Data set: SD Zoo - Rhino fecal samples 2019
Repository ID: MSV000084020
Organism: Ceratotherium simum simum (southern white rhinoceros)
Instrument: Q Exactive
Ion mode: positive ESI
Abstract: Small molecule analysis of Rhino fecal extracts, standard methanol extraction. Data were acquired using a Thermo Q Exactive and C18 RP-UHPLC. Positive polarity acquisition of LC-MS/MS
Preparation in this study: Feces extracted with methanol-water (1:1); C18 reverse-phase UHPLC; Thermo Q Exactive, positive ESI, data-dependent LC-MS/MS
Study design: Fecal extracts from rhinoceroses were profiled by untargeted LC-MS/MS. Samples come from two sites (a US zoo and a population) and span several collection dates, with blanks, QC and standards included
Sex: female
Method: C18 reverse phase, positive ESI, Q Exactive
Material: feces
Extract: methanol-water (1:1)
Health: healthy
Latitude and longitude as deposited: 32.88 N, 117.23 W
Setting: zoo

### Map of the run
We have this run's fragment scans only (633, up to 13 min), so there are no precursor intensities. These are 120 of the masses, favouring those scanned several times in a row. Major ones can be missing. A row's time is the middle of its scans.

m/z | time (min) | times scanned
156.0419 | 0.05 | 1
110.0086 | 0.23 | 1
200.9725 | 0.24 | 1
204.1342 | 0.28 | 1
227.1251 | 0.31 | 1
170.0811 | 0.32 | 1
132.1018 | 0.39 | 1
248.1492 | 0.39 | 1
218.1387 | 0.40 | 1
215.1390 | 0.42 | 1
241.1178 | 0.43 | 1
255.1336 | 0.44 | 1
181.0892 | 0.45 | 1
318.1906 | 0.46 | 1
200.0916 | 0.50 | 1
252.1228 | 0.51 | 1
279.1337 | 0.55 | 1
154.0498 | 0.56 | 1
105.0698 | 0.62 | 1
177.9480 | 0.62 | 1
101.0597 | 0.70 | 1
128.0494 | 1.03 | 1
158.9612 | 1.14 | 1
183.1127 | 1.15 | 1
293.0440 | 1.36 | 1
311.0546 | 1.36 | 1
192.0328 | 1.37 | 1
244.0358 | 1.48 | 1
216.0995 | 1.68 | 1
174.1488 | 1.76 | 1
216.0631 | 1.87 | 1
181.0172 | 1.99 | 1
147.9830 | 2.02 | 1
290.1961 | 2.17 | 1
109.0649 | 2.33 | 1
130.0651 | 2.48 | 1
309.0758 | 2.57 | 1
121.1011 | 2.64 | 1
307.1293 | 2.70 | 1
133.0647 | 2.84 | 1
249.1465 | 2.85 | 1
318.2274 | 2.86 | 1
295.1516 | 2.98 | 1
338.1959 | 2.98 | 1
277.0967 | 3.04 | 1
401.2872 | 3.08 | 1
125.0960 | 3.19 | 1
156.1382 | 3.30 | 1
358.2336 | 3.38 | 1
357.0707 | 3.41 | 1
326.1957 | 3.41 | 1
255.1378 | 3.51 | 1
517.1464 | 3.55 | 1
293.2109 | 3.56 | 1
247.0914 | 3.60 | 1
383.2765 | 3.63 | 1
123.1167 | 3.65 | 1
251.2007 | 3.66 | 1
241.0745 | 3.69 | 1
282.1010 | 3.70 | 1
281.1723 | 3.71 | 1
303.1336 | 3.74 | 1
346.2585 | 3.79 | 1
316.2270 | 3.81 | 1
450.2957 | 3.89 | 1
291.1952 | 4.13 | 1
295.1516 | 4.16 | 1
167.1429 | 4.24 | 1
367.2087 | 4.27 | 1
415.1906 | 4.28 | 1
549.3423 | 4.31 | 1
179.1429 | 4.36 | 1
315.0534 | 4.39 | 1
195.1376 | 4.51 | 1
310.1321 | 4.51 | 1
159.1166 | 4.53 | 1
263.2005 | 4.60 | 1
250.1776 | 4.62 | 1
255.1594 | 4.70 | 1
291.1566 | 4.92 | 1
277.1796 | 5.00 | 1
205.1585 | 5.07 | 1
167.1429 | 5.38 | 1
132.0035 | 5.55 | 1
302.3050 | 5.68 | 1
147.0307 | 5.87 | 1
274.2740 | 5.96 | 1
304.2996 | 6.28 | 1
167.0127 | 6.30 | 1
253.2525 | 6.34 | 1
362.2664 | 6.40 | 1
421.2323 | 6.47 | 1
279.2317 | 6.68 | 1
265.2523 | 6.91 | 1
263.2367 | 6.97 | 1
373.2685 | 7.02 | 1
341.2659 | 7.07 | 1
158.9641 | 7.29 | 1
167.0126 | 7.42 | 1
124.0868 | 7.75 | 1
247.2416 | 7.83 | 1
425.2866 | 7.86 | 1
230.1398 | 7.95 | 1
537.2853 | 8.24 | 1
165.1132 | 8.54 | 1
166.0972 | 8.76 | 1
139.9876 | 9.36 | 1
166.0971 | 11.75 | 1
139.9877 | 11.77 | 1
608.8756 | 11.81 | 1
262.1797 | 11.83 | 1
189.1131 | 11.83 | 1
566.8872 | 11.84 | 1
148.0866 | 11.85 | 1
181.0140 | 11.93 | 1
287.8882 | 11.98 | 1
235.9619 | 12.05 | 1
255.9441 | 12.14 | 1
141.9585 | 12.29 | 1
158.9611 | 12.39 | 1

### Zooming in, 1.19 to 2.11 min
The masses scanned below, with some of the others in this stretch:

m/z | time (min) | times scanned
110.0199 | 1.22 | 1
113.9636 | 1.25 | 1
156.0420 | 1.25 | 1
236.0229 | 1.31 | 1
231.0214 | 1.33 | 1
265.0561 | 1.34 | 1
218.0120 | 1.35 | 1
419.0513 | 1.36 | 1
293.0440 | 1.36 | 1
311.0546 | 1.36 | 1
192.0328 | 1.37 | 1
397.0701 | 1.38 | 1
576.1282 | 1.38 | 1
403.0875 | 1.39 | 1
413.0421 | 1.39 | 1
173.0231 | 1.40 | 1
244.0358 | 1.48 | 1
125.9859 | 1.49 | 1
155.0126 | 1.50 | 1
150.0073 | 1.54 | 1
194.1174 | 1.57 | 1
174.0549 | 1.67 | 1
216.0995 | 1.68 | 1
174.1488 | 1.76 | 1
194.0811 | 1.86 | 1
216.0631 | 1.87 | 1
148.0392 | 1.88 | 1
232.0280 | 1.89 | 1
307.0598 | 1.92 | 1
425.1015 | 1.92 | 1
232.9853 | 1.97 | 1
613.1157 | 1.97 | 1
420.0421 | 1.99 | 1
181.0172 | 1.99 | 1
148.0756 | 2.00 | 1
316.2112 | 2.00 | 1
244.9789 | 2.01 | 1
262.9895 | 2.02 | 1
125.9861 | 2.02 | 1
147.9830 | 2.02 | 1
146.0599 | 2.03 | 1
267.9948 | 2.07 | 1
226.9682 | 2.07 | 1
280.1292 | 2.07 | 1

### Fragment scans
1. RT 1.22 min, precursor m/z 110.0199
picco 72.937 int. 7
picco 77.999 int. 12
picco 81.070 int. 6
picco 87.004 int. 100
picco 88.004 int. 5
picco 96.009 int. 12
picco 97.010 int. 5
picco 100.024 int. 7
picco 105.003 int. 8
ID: Likely inorganic or metal-containing ion. A better scan would help confirm this. Estimated probability 0.89.

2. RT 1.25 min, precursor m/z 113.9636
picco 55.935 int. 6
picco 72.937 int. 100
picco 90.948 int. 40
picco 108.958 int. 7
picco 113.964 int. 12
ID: Likely inorganic or metal-containing ion. Estimated probability 0.80.

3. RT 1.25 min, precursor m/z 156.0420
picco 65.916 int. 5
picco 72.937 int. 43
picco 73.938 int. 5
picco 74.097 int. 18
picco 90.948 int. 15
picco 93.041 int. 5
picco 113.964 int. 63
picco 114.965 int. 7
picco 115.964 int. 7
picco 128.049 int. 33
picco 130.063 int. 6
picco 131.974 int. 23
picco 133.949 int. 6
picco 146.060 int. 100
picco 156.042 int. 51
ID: Tentative composition C8H7NNaO+. Another ion of the same compound would help confirm this. Some main peaks are unassigned, so the spectrum may be mixed.

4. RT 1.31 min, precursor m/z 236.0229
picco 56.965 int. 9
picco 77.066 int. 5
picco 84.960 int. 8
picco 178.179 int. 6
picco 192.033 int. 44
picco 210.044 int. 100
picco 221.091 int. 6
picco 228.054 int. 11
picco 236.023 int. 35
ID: Reads as calcium adduct ion (CaC9H10NO4+). Estimated probability 0.58.

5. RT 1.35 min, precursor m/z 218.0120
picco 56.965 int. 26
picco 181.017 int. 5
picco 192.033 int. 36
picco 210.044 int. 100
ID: Reads as calcium adduct ion (CaC9H8NO3+). Estimated probability 0.92.

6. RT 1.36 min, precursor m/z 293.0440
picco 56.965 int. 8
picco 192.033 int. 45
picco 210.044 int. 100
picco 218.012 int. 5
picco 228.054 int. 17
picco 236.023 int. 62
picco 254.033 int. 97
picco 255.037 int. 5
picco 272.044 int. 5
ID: Reads as calcium adduct ion (CaC11H13N2O5+). Estimated probability 0.75.

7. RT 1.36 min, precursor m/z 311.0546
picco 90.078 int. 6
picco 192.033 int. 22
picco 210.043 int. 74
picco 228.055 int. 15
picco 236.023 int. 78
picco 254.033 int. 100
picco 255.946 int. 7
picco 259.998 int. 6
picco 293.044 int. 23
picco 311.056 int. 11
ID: Likely metal adduct ion. Estimated probability 0.50.

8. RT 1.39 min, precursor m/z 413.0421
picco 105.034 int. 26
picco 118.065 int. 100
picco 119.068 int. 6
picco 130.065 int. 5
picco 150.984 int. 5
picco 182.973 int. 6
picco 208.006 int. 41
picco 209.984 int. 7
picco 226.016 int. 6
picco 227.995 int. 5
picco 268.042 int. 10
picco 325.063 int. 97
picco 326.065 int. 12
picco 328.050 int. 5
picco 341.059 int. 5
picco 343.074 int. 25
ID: Reads as iron adduct ion (FeC18H17N2O6+). Estimated probability 0.65.

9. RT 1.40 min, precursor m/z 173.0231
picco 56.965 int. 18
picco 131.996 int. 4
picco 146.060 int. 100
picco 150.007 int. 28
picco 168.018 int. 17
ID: Reads as calcium adduct ion (CaC4H9N2O3+). Estimated probability 0.72.

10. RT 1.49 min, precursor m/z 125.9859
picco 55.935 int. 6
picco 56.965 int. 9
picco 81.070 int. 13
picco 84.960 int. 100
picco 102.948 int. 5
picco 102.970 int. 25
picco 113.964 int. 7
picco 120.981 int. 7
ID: Reads as calcium adduct ion (CaC3H4NO2+). Estimated probability 0.65.

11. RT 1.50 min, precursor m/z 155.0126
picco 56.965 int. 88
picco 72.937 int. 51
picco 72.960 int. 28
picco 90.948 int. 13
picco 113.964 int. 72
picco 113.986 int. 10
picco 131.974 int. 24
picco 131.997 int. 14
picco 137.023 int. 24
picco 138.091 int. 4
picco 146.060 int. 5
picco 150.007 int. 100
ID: Likely inorganic or metal-containing ion. Estimated probability 0.80.

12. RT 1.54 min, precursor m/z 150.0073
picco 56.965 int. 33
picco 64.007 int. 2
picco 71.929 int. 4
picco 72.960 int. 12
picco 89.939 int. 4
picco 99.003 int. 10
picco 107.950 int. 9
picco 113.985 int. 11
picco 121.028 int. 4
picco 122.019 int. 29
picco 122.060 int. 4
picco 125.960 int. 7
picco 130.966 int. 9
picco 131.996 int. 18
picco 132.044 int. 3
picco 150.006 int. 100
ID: Losses from the precursor: H2O to 131.996, 2 H2O to 113.985. Formula: undetermined. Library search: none.

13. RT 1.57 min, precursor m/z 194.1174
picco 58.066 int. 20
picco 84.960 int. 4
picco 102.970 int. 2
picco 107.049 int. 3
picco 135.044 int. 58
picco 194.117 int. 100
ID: Tentatively (4-carboxyphenyl)methyl-trimethylazanium, C[N+](C)(C)Cc1ccc(C(=O)O)cc1 (C11H16NO2, [M]+). Estimated probability 0.58.
Peak formulas, by exact mass: 194.117 precursor; 135.044 C8H7O2+ (loss of C3H9N); 107.049 C7H7O+ (loss of C4H9NO); 58.066 C3H8N+
Structure candidates for C11H16NO2 [M]+, most likely first: (4-carboxyphenyl)methyl-trimethylazanium, C[N+](C)(C)Cc1ccc(C(=O)O)cc1 (0.58); (3-carboxyphenyl)methyl-trimethylazanium, C[N+](C)(C)Cc1cccc(C(=O)O)c1 (0.06); other (0.36)

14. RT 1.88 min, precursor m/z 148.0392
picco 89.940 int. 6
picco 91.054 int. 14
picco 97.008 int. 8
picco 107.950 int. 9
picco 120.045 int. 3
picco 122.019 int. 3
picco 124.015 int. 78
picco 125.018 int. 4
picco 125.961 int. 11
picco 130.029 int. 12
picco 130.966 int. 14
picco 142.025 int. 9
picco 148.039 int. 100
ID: Ion formula C8H6NO2+; adduct and structure open. Some main peaks are unassigned, so the spectrum may be mixed.

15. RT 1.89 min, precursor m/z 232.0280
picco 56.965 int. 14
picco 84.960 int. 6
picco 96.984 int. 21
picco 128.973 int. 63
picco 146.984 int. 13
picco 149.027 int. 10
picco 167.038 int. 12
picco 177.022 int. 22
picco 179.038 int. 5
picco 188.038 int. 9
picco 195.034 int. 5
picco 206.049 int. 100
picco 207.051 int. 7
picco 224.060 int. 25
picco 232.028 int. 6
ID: Reads as calcium adduct ion (CaC10H10NO3+). Estimated probability 0.89.

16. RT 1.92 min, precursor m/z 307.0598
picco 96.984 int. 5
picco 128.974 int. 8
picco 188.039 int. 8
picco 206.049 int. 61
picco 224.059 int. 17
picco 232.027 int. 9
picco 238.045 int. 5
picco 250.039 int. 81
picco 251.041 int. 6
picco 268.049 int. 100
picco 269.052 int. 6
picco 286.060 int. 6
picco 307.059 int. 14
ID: Reads as calcium adduct ion (CaC12H15N2O5+). Estimated probability 0.69.

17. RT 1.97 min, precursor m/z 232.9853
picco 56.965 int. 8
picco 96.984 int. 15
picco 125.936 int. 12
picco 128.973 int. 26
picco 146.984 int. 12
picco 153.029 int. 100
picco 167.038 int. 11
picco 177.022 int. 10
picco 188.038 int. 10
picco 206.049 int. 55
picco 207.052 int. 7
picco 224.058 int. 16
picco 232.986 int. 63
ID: Losses from the precursor: SO3 to 153.029, C3H2O3 to 146.984. Formula: undetermined. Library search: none.

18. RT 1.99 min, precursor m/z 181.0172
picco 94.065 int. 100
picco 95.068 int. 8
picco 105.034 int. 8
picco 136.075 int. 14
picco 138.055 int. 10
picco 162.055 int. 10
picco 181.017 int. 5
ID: Formula: undetermined. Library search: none.

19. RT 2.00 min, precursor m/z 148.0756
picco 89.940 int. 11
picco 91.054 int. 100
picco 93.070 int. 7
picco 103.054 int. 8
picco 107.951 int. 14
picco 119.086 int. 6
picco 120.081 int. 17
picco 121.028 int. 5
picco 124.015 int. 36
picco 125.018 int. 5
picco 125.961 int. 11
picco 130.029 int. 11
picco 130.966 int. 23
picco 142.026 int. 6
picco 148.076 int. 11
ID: Ion formula C9H10NO+; adduct and structure open. Estimated probability 0.98.
Peak formulas, by exact mass: 148.076 precursor; 120.081 C8H10N+ (loss of CO); 103.054 C8H7+ (loss of CH3NO); 93.070 C7H9+ (loss of C2HNO); 91.054 C7H7+ (loss of C2H3NO)
Structure candidates for C9H11NO2 [M+H-H2O]+, most likely first: 2-(benzylamino)acetic acid, O=C(O)CNCc1ccccc1 (0.15); Phenylalanine, NC(Cc1ccccc1)C(=O)O (0.04); other (0.81)

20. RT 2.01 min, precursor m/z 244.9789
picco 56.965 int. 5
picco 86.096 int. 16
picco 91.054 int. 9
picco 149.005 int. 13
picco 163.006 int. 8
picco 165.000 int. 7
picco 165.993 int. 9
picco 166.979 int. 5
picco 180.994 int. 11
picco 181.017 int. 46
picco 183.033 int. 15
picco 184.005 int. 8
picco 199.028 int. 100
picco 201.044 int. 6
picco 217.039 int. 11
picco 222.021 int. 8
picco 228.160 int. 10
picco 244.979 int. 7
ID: Formula: undetermined. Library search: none.

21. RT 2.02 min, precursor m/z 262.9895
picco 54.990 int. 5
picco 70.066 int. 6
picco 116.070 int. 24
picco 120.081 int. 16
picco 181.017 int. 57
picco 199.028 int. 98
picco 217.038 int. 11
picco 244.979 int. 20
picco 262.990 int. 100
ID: Losses from the precursor: H2O to 244.979. Formula: undetermined. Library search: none.

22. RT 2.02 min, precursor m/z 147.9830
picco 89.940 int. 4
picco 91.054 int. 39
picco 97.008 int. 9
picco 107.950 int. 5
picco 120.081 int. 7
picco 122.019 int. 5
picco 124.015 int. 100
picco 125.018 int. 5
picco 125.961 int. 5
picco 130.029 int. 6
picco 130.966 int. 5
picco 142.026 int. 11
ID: Formula: undetermined. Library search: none.

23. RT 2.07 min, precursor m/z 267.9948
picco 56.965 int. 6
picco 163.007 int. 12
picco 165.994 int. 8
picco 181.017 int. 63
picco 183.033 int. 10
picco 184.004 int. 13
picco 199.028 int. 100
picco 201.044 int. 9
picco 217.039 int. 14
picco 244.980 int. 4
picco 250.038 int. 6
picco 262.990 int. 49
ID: Likely metal adduct ion. Estimated probability 0.72.

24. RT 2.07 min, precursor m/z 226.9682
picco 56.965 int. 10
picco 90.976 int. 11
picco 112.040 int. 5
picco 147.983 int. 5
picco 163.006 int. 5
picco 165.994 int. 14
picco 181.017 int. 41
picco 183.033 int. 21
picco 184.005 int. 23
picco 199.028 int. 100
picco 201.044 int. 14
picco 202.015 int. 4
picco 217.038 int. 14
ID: Likely metal adduct ion. Estimated probability 0.58.

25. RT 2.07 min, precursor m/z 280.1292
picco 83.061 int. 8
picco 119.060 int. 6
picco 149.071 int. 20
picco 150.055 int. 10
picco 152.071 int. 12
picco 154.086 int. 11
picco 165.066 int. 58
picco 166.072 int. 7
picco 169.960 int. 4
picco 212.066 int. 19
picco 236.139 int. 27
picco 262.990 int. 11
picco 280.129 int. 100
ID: Ion C13H18N3O4+; neutral C13H17N3O4, RDBE 7; structure open.
Peak formulas, by exact mass: 280.129 precursor; 236.139 C12H18N3O2+ (loss of CO2); 212.066 C8H10N3O4+ (loss of C5H8); 165.066 C8H9N2O2+; 154.086 C8H12NO2+; 152.071 C8H10NO2+; 150.055 C8H8NO2+; 149.071 C8H9N2O+; 119.060 C7H7N2+; 83.061 C4H7N2+

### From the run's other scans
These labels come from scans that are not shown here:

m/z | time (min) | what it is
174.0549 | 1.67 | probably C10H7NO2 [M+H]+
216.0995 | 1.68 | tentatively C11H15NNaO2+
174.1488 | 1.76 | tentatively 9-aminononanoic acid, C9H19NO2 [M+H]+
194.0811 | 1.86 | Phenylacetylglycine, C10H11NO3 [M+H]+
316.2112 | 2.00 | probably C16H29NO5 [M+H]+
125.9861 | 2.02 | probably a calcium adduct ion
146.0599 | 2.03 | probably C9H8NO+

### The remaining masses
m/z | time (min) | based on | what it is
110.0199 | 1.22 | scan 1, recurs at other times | probably an inorganic or metal-containing ion (perhaps background, or a peak's tail)
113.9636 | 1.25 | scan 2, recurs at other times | probably an inorganic or metal-containing ion (perhaps background, or a peak's tail)
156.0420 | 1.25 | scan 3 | tentatively C8H7NNaO+ (the spectrum may be mixed)
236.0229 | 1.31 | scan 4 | probably a calcium adduct ion
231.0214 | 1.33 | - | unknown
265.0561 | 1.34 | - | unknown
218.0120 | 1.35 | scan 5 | probably a calcium adduct ion
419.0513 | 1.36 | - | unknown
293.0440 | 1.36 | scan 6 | probably a calcium adduct ion
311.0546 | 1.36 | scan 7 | probably a metal adduct ion
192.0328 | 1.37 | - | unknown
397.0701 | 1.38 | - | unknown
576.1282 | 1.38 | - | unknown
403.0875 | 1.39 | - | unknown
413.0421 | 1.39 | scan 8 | probably an iron adduct ion
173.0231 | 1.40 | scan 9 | probably a calcium adduct ion
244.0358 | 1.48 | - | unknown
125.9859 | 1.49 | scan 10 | probably a calcium adduct ion
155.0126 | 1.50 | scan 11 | probably an inorganic or metal-containing ion
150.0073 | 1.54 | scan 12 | unknown
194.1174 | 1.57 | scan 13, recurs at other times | tentatively (4-carboxyphenyl)methyl-trimethylazanium, C11H16NO2 [M]+, usually a lab contaminant (perhaps background, or a peak's tail)
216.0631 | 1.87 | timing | probably [M+Na]+ of the molecule that gives 194.0811 (Phenylacetylglycine)
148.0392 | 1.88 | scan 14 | probably C8H6NO2+ (the spectrum may be mixed)
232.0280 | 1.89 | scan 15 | probably a calcium adduct ion
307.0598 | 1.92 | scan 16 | probably a calcium adduct ion
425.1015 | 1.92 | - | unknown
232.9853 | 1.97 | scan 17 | unknown
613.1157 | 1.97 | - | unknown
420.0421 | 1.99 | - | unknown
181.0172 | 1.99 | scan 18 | unknown
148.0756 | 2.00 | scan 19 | C9H10NO+
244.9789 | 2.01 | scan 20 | unknown
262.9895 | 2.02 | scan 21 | unknown
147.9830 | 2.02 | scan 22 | unknown
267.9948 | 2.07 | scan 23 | probably a metal adduct ion
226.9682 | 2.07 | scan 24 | probably a metal adduct ion
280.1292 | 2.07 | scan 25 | C13H18N3O4+

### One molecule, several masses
- At 1.86 min, 2 masses probably come from one molecule, Phenylacetylglycine (C10H11NO3): 194.0811 [M+H]+ and 216.0631 [M+Na]+.